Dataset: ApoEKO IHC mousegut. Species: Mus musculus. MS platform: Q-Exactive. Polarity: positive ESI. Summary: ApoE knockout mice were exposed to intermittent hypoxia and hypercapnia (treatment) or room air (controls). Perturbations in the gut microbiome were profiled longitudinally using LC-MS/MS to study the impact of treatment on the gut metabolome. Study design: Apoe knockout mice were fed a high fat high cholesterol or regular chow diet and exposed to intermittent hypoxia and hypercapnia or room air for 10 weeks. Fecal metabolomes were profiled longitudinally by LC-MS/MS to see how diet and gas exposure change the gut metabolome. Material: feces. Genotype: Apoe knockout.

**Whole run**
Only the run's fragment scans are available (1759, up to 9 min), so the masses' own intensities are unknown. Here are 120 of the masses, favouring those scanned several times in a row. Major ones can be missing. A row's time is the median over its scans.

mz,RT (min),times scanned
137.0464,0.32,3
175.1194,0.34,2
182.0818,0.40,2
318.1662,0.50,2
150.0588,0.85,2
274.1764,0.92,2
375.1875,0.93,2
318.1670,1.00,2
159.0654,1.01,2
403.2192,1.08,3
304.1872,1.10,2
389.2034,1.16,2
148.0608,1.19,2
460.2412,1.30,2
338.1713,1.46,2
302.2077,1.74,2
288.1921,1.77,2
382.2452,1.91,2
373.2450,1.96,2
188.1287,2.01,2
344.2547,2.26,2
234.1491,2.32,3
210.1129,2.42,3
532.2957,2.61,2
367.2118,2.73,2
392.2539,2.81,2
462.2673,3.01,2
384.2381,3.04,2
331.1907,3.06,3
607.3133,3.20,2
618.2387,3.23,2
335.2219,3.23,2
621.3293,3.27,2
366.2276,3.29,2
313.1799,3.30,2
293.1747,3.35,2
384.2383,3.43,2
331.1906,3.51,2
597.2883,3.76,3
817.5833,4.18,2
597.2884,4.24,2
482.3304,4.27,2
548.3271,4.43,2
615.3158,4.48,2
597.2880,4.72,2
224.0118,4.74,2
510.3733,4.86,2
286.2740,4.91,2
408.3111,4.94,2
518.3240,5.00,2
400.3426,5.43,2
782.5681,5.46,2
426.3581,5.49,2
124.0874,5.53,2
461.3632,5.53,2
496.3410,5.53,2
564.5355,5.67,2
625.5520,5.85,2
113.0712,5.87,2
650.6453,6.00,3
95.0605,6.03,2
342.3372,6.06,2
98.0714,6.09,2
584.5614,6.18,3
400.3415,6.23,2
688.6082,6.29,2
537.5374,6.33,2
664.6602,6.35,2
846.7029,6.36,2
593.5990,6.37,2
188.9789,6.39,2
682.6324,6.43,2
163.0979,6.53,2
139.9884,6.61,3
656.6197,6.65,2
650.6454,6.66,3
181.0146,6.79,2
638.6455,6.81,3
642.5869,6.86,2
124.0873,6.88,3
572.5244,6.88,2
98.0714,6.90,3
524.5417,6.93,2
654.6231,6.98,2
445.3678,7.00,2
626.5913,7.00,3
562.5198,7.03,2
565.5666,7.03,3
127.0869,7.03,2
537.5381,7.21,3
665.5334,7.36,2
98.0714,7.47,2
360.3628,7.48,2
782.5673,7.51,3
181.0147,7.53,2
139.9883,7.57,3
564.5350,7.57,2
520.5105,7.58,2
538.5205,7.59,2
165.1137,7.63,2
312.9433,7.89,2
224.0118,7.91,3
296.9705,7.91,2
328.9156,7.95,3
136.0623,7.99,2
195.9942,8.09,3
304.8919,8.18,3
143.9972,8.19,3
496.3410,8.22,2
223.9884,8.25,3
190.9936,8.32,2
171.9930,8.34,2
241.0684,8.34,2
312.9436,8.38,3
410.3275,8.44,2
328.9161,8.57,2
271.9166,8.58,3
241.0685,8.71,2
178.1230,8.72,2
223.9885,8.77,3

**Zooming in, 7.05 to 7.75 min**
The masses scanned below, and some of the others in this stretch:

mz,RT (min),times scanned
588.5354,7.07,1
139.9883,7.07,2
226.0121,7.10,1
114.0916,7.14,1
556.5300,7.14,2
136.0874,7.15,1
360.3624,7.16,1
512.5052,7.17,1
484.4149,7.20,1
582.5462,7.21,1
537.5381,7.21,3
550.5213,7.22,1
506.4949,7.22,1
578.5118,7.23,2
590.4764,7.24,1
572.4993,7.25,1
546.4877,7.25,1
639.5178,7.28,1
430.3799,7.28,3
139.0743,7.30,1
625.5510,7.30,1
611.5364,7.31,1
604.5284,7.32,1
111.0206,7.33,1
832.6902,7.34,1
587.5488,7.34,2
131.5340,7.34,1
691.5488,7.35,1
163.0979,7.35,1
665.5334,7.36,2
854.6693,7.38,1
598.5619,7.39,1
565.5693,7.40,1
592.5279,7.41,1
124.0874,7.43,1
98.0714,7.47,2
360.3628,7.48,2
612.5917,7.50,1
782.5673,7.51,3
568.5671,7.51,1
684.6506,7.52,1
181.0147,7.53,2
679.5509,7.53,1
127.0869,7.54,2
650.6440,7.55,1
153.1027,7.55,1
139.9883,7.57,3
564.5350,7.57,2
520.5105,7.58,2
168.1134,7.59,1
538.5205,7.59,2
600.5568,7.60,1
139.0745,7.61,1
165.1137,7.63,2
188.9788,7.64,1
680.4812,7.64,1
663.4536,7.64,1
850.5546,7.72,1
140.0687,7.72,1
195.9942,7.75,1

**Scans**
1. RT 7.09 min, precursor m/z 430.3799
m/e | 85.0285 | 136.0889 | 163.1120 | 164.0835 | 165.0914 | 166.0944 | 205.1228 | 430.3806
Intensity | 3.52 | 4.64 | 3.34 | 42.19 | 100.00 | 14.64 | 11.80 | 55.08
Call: No confident formula. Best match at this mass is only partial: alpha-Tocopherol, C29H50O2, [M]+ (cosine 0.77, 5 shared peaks).

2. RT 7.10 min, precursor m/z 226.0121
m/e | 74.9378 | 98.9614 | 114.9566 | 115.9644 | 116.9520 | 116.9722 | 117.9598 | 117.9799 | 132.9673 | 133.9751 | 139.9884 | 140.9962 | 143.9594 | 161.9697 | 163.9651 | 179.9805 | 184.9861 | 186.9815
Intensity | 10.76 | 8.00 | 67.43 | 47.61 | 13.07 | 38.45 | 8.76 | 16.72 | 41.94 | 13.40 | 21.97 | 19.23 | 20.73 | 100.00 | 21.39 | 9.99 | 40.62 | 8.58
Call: Likely inorganic or metal-containing ion.

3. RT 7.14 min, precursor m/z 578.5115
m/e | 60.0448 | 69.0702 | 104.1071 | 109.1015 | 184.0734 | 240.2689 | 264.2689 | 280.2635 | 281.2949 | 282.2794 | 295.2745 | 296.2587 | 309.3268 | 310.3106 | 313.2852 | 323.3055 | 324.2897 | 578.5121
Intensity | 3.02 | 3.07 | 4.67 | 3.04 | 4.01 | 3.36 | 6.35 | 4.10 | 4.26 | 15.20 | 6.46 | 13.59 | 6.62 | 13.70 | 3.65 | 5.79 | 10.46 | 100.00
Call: Tentatively the lipid Cer 34:0;O3 (C34H69NO4, [M+Na]+). Another ion of the same compound would help confirm this.
Fragment ions: 578.5121 = precursor; 324.2897 = C20H38NO2+; 310.3106 = C20H40NO+; 296.2587 = C18H34NO2+; 282.2794 = C18H36NO+; 280.2635 = C18H34NO+; 264.2689 = C18H34N+; 240.2689 = C16H34N+; 109.1015 = C8H13+; 104.1071 = C5H14NO+; 69.0702 = C5H9+; 60.0448 = C2H6NO+

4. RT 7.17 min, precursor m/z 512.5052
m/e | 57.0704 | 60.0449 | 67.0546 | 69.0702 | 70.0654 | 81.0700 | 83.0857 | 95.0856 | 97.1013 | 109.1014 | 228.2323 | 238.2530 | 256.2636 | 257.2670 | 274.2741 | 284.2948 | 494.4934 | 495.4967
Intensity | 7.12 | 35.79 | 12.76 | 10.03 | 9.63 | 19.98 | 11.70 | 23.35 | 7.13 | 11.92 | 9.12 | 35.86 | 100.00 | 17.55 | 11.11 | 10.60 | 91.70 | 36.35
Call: Tentatively the lipid Cer 32:0;O2 (C32H65NO3, [M+H]+).
Fragment ions: 494.4934 = C32H64NO2+ (H2O lost); 284.2948 = C18H38NO+; 274.2741 = C16H36NO2+; 256.2636 = C16H34NO+; 238.2530 = C16H32N+; 228.2323 = C14H30NO+; 109.1014 = C8H13+; 97.1013 = C7H13+; 95.0856 = C7H11+; 83.0857 = C6H11+; 81.0700 = C6H9+; 70.0654 = C4H8N+; 69.0702 = C5H9+; 67.0546 = C5H7+; 60.0449 = C2H6NO+; 57.0704 = C4H9+

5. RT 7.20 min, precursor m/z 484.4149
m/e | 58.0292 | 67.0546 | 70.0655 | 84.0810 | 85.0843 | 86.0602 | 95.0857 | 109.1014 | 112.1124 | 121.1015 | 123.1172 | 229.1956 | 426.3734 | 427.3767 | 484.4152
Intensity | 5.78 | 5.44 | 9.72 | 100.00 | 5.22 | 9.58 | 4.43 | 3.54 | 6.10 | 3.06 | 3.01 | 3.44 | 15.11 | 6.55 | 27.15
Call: [M+H]+ of C32H53NO2; best candidate, uncertain: CC(=O)OC1CCC2(C)C3=C(CCC2C1(C)C)C1(C)CCC(C(C)CCC2NC2(C)C)C1(C)CC3.
Fragment ions: 484.4152 = precursor; 426.3734 = C29H48NO+ (C3H6O lost); 112.1124 = C7H14N+; 95.0857 = C7H11+; 86.0602 = C4H8NO+; 84.0810 = C5H10N+; 70.0655 = C4H8N+; 67.0546 = C5H7+; 58.0292 = C2H4NO+
Structure candidates for C32H53NO2 [M+H]+, most likely first: CC(=O)OC1CCC2(C)C3=C(CCC2C1(C)C)C1(C)CCC(C(C)CCC2NC2(C)C)C1(C)CC3: 0.55; other: 0.45

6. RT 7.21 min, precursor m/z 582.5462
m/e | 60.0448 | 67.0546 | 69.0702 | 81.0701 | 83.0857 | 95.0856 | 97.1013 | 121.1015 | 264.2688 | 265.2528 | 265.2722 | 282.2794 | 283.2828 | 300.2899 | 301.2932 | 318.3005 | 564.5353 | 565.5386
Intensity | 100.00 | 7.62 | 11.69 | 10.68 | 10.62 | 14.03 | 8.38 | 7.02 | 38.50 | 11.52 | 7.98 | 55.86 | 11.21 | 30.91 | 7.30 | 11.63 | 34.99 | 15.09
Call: Tentatively the lipid Cer 36:1;O3 (C36H71NO4, [M+H]+).
Fragment ions: 564.5353 = C36H70NO3+ (H2O lost); 318.3005 = C18H40NO3+; 300.2899 = C18H38NO2+; 282.2794 = C18H36NO+; 265.2528 = C18H33O+; 264.2688 = C18H34N+; 121.1015 = C9H13+; 97.1013 = C7H13+; 95.0856 = C7H11+; 83.0857 = C6H11+; 81.0701 = C6H9+; 69.0702 = C5H9+; 67.0546 = C5H7+; 60.0448 = C2H6NO+

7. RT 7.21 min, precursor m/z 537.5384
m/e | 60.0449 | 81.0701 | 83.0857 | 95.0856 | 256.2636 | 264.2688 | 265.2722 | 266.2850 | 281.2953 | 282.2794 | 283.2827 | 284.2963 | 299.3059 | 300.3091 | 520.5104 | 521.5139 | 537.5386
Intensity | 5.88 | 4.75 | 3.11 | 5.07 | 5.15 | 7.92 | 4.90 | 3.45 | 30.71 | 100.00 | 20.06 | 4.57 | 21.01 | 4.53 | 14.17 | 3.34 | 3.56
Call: Tentatively N-[2-(hexadecanoylamino)ethyl]hexadecanamide, CCCCCCCCCCCCCCCC(=O)NCCNC(=O)CCCCCCCCCCCCCCC or a related isomer (C34H68N2O2, [M+H]+).
Fragment ions: 537.5386 = precursor; 520.5104 = C34H66NO2+ (NH3 lost); 299.3059 = C18H39N2O+; 284.2963 = C18H38NO+; 282.2794 = C18H36NO+; 281.2953 = C18H37N2+; 264.2688 = C18H34N+; 256.2636 = C16H34NO+; 95.0856 = C7H11+; 81.0701 = C6H9+; 60.0449 = C2H6NO+

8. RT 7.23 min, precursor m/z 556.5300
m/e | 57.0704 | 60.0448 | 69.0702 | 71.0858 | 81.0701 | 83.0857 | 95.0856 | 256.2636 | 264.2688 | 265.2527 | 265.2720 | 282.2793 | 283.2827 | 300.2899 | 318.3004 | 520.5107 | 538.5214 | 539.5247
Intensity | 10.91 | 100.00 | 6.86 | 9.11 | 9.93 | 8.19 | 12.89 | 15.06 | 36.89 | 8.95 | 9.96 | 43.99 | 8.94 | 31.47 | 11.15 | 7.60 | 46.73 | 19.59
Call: Likely the lipid Cer 34:0;O3 (C34H69NO4, [M+H]+).
Fragment ions: 538.5214 = C34H68NO3+ (H2O lost); 520.5107 = C34H66NO2+ (2 H2O lost); 318.3004 = C18H40NO3+; 300.2899 = C18H38NO2+; 282.2793 = C18H36NO+; 265.2527 = C18H33O+; 264.2688 = C18H34N+; 256.2636 = C16H34NO+; 95.0856 = C7H11+; 83.0857 = C6H11+; 81.0701 = C6H9+; 71.0858 = C5H11+; 69.0702 = C5H9+; 60.0448 = C2H6NO+; 57.0704 = C4H9+

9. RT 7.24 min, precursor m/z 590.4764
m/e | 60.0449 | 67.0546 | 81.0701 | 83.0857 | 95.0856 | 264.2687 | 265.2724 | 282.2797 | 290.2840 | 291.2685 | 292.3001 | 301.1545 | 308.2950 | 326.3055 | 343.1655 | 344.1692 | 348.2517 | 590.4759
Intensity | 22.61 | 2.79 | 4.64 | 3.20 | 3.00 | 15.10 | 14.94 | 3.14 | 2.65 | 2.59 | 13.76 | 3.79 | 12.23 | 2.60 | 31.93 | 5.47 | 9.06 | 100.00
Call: Composition C34H65NNaO5+; not identified further. Likely class: Carboxylic acids and derivatives. Another ion of the same compound would help confirm this.
Fragment ions: 590.4759 = precursor; 348.2517 = C19H35NNaO3+; 326.3055 = C20H40NO2+; 308.2950 = C20H38NO+; 292.3001 = C20H38N+; 291.2685 = C20H35O+; 290.2840 = C20H36N+; 282.2797 = C18H36NO+; 264.2687 = C18H34N+; 95.0856 = C7H11+; 83.0857 = C6H11+; 81.0701 = C6H9+; 67.0546 = C5H7+; 60.0449 = C2H6NO+

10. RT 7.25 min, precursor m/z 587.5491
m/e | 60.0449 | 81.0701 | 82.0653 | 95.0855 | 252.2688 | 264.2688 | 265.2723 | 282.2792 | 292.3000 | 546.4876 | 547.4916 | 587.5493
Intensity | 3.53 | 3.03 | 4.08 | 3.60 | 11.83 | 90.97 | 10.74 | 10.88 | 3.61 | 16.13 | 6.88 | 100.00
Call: Tentatively N-[2-(hexadecanoylamino)ethyl]octadecanamide, CCCCCCCCCCCCCCCCCC(=O)NCCNC(=O)CCCCCCCCCCCCCCC or a related isomer (C36H72N2O2, [M+Na]+). Another ion of the same compound would help confirm this.
Fragment ions: 587.5493 = precursor; 282.2792 = C18H36NO+; 264.2688 = C18H34N+; 252.2688 = C17H34N+; 82.0653 = C5H8N+

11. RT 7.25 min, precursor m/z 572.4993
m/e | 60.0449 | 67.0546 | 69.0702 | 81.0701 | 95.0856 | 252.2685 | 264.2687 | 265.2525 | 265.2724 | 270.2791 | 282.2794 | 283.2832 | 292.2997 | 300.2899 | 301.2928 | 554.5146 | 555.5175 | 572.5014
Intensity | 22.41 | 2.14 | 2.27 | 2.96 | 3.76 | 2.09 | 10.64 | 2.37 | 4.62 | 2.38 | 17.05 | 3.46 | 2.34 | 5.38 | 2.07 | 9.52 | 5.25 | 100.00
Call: Tentatively the lipid Cer 35:2;O2 (C35H67NO3, [M+Na]+). Another ion of the same compound would help confirm this.
Fragment ions: 572.5014 = precursor; 300.2899 = C18H38NO2+; 292.2997 = C20H38N+; 282.2794 = C18H36NO+; 270.2791 = C17H36NO+; 265.2525 = C18H33O+; 264.2687 = C18H34N+; 252.2685 = C17H34N+; 95.0856 = C7H11+; 81.0701 = C6H9+; 69.0702 = C5H9+; 67.0546 = C5H7+; 60.0449 = C2H6NO+

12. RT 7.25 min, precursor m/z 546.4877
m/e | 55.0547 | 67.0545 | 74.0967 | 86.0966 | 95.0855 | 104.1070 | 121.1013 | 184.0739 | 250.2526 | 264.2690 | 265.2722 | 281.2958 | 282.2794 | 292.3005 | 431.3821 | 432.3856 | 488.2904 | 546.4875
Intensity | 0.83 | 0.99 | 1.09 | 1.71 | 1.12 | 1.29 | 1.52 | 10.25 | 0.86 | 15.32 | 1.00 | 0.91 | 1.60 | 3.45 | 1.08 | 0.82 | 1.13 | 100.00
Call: Small ions: 121.1013 C9H13+, 104.1070 C5H14NO+, 95.0855 C7H11+, 86.0966 C5H12N+, 74.0967 C4H12N+, 67.0545 C5H7+, 55.0547 C4H7+. No confident formula. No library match.

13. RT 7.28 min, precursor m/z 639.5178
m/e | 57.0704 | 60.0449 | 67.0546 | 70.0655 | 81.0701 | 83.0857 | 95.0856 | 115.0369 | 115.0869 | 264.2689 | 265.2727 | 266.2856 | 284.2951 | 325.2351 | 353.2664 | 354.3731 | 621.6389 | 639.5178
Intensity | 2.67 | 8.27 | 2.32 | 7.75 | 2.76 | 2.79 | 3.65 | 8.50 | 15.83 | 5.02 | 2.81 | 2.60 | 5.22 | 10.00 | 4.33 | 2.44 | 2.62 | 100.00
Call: Small ions: 115.0869 C5H11N2O+, 95.0856 C7H11+, 83.0857 C6H11+, 81.0701 C6H9+, 70.0655 C4H8N+, 67.0546 C5H7+, 60.0449 C2H6NO+, 57.0704 C4H9+. Possible markers: 70.0655 (proline immonium). No confident formula. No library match.

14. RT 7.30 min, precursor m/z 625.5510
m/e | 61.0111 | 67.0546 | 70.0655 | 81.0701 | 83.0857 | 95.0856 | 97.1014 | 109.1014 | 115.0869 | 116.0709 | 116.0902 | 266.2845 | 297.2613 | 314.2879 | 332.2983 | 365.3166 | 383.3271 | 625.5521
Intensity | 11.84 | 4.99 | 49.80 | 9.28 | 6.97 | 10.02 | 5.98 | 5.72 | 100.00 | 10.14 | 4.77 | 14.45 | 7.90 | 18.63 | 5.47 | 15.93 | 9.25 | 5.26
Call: Tentatively CCCCCCCCCCCCCCCCCC(=O)OC(CCCCCC)CCCCCCC(=O)NC(CCCN)C(=O)O or a related isomer (C37H72N2O5, [M+H]+). Likely class: Carboxylic acids and derivatives.
Fragment ions: 625.5521 = precursor; 383.3271 = C22H43N2O3+; 365.3166 = C22H41N2O2+; 266.2845 = C18H36N+; 116.0709 = C5H10NO2+; 115.0869 = C5H11N2O+; 109.1014 = C8H13+; 97.1014 = C7H13+; 95.0856 = C7H11+; 83.0857 = C6H11+; 81.0701 = C6H9+; 70.0655 = C4H8N+; 67.0546 = C5H7+

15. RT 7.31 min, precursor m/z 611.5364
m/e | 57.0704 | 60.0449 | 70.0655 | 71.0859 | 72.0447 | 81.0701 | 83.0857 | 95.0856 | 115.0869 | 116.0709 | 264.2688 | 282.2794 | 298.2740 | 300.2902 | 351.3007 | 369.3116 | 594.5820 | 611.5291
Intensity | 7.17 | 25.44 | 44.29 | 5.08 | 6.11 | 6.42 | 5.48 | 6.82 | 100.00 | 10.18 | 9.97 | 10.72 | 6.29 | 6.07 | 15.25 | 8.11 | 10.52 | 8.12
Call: Tentatively 5-amino-2-(9-tridecanoyloxyoctadecanoylamino)pentanoic acid, CCCCCCCCCCCCC(=O)OC(CCCCCCCCC)CCCCCCCC(=O)NC(CCCN)C(=O)O or a related isomer (C36H70N2O5, [M+H]+). Likely class: Carboxylic acids and derivatives.
Fragment ions: 369.3116 = C21H41N2O3+; 351.3007 = C21H39N2O2+; 300.2902 = C18H38NO2+; 298.2740 = C18H36NO2+; 282.2794 = C18H36NO+; 264.2688 = C18H34N+; 116.0709 = C5H10NO2+; 115.0869 = C5H11N2O+; 95.0856 = C7H11+; 83.0857 = C6H11+; 81.0701 = C6H9+; 72.0447 = C3H6NO+; 71.0859 = C5H11+; 70.0655 = C4H8N+; 60.0449 = C2H6NO+; 57.0704 = C4H9+

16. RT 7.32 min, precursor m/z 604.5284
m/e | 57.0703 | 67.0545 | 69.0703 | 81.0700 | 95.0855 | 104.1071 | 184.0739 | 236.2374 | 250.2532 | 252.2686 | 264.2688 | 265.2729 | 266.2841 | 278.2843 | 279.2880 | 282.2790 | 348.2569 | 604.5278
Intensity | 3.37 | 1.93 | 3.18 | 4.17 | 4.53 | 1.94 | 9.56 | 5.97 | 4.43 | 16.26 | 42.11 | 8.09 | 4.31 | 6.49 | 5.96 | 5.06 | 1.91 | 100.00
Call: Likely the lipid Cer 36:1;O3 (C36H71NO4, [M+Na]+). Another ion of the same compound would help confirm this.
Fragment ions: 604.5278 = precursor; 282.2790 = C18H36NO+; 278.2843 = C19H36N+; 266.2841 = C18H36N+; 264.2688 = C18H34N+; 252.2686 = C17H34N+; 250.2532 = C17H32N+; 236.2374 = C16H30N+; 104.1071 = C5H14NO+; 95.0855 = C7H11+; 81.0700 = C6H9+; 69.0703 = C5H9+; 67.0545 = C5H7+; 57.0703 = C4H9+

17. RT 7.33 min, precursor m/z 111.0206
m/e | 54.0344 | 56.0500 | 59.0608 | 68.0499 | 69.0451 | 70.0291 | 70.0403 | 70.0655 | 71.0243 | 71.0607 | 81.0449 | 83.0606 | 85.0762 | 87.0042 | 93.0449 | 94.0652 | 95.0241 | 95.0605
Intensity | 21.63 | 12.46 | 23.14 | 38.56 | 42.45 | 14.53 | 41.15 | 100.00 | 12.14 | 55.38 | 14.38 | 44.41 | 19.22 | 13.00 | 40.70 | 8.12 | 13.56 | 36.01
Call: Small ions: 95.0241 C4H3N2O+, 71.0243 C2H3N2O+. No confident formula. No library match.

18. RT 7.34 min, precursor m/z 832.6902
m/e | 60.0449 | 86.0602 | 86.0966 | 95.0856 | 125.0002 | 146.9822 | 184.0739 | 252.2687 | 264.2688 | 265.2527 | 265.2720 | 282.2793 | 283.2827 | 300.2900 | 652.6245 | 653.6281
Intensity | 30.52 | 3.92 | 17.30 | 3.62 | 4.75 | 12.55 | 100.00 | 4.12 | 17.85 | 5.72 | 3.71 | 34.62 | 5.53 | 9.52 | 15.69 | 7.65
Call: Small ions: 86.0966 C5H12N+, 60.0449 C2H6NO+. No confident formula. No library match.

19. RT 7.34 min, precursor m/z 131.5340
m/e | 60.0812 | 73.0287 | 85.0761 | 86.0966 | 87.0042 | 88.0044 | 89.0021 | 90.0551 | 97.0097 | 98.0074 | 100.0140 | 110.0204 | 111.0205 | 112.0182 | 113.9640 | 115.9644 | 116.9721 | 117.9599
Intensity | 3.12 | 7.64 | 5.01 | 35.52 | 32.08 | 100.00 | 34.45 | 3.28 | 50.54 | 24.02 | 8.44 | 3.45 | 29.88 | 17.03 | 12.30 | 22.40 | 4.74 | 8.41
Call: No confident formula. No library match.

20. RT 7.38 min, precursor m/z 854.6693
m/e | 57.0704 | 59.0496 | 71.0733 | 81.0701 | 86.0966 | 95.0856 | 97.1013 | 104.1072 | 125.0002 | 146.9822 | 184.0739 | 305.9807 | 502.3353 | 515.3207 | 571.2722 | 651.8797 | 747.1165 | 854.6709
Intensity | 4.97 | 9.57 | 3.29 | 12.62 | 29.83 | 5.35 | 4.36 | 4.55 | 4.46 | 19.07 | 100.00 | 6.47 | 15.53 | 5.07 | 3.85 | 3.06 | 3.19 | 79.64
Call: Small ions: 95.0856 C7H11+, 86.0966 C5H12N+, 81.0701 C6H9+, 59.0496 C3H7O+. No confident formula. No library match.

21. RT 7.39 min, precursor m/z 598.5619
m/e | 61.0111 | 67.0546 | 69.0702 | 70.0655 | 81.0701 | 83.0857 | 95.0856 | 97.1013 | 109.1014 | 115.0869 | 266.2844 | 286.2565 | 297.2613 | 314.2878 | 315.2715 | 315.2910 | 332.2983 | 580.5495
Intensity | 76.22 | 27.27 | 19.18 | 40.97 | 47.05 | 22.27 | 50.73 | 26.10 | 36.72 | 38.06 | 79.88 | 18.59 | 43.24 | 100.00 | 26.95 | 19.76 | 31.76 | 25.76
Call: Tentative composition C37H76NO2S+.
Fragment ions: 580.5495 = C37H74NOS+ (H2O lost); 332.2983 = C19H42NOS+; 315.2715 = C19H39OS+; 314.2878 = C19H40NS+; 297.2613 = C19H37S+; 286.2565 = C17H36NS+; 266.2844 = C18H36N+; 109.1014 = C8H13+; 97.1013 = C7H13+; 95.0856 = C7H11+; 83.0857 = C6H11+; 81.0701 = C6H9+; 70.0655 = C4H8N+; 69.0702 = C5H9+; 67.0546 = C5H7+; 61.0111 = C2H5S+

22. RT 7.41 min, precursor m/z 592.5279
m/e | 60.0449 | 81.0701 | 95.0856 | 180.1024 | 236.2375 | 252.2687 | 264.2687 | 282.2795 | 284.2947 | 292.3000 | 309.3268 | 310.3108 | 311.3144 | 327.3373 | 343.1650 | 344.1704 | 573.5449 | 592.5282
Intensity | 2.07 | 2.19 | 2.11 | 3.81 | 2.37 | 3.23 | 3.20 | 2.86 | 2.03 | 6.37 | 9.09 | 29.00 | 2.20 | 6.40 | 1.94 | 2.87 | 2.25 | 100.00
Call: Likely the lipid Cer 35:0;O3 (C35H71NO4, [M+Na]+). Another ion of the same compound would help confirm this.
Fragment ions: 592.5282 = precursor; 310.3108 = C20H40NO+; 292.3000 = C20H38N+; 284.2947 = C18H38NO+; 282.2795 = C18H36NO+; 264.2687 = C18H34N+; 252.2687 = C17H34N+; 236.2375 = C16H30N+; 95.0856 = C7H11+; 81.0701 = C6H9+; 60.0449 = C2H6NO+

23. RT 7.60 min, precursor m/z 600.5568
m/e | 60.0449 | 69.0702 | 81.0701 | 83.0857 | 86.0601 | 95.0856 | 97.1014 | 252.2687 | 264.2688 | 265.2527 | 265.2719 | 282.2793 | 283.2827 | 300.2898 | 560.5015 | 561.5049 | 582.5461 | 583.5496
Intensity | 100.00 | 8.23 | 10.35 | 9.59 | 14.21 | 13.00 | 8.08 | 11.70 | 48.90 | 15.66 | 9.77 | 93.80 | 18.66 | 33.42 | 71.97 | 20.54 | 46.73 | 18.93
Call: C36H74NO5+; most likely C36H73NO5 as [M+H]+. No structure assigned. A better scan would help confirm this.
Fragment ions: 582.5461 = C36H72NO4+ (H2O lost); 300.2898 = C18H38NO2+; 282.2793 = C18H36NO+; 265.2527 = C18H33O+; 264.2688 = C18H34N+; 252.2687 = C17H34N+; 97.1014 = C7H13+; 95.0856 = C7H11+; 86.0601 = C4H8NO+; 83.0857 = C6H11+; 81.0701 = C6H9+; 69.0702 = C5H9+; 60.0449 = C2H6NO+

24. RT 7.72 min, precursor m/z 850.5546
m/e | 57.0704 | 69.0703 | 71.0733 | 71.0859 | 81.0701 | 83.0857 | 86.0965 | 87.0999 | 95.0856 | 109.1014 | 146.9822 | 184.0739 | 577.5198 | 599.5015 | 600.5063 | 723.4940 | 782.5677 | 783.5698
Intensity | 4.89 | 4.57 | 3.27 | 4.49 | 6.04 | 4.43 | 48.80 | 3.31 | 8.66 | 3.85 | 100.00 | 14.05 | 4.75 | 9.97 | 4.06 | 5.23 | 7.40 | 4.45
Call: Small ions: 95.0856 C7H11+, 86.0965 C5H12N+, 81.0701 C6H9+. No confident formula. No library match.

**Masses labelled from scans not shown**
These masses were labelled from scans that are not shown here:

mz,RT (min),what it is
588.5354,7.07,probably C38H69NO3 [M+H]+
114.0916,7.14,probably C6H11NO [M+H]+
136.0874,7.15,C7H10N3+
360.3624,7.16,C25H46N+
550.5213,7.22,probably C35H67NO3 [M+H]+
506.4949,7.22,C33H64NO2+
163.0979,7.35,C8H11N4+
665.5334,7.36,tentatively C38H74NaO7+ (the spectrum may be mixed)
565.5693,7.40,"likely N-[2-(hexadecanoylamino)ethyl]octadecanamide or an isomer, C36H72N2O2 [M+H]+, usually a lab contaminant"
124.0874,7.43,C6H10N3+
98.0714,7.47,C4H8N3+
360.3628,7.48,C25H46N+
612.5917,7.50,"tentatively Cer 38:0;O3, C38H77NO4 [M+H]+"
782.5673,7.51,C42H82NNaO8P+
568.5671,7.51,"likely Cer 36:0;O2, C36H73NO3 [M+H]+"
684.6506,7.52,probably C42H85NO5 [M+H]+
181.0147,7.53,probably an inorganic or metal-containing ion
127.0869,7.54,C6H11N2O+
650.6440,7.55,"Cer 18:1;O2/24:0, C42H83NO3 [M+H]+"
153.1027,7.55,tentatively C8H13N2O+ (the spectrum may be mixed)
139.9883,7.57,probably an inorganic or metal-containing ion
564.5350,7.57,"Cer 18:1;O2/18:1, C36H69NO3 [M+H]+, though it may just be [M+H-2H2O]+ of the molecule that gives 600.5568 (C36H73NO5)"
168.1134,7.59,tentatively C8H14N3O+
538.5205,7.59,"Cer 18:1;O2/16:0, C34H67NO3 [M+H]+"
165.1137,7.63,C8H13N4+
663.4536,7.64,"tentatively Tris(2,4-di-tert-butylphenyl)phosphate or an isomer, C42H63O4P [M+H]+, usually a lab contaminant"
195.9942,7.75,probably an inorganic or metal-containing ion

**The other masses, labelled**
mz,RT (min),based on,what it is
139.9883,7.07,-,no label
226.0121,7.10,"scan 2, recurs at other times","probably an inorganic or metal-containing ion (perhaps background, or a peak's tail)"
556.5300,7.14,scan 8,"likely Cer 34:0;O3, C34H69NO4 [M+H]+"
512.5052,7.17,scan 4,"tentatively Cer 32:0;O2, C32H65NO3 [M+H]+"
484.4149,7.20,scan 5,"tentatively CC(=O)OC1CCC2(C)C3=C(CCC2C1(C)C)C1(C)CCC(C(C)CCC2NC2(C)C)C1(C)CC3, C32H53NO2 [M+H]+"
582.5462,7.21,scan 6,"tentatively Cer 36:1;O3, C36H71NO4 [M+H]+"
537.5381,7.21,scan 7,"tentatively N-[2-(hexadecanoylamino)ethyl]hexadecanamide or an isomer, C34H68N2O2 [M+H]+, usually a lab contaminant"
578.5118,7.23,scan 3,"tentatively Cer 34:0;O3, C34H69NO4 [M+Na]+"
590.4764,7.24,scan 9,probably C34H65NNaO5+
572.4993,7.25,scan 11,"tentatively Cer 35:2;O2, C35H67NO3 [M+Na]+"
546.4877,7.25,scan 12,no label
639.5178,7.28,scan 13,no label
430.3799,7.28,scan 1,no label
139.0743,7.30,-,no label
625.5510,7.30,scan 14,"tentatively CCCCCCCCCCCCCCCCCC(=O)OC(CCCCCC)CCCCCCC(=O)NC(CCCN)C(=O)O or an isomer, C37H72N2O5 [M+H]+"
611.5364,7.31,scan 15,"tentatively 5-amino-2-(9-tridecanoyloxyoctadecanoylamino)pentanoic acid or an isomer, C36H70N2O5 [M+H]+"
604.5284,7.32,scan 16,"likely Cer 36:1;O3, C36H71NO4 [M+Na]+"
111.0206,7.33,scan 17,no label
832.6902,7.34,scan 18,no label
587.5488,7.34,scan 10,"tentatively N-[2-(hexadecanoylamino)ethyl]octadecanamide or an isomer, C36H72N2O2 [M+Na]+, usually a lab contaminant"
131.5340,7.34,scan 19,no label
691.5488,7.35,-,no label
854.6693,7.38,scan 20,no label
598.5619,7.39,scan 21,tentatively C37H76NO2S+
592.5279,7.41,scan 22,"likely Cer 35:0;O3, C35H71NO4 [M+Na]+"
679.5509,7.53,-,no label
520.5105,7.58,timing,probably [M+H-H2O]+ of the molecule that gives 538.5205 (Cer 18:1;O2/16:0)
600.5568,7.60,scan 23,probably C36H73NO5 [M+H]+
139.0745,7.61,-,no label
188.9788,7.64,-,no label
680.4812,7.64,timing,"probably [M+NH4]+ of the molecule that gives 663.4536 (tentatively Tris(2,4-di-tert-butylphenyl)phosphate or an isomer), usually a lab contaminant"
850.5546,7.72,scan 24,no label
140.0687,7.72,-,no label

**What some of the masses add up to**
- At 7.59 min, 2 masses probably come from one molecule, Cer 18:1;O2/16:0 (C34H67NO3): 538.5205 [M+H]+ and 520.5105 [M+H-H2O]+.
- At 7.64 min, 2 masses probably come from one molecule, tentatively Tris(2,4-di-tert-butylphenyl)phosphate or an isomer (C42H63O4P), usually a lab contaminant: 663.4536 [M+H]+ and 680.4812 [M+NH4]+.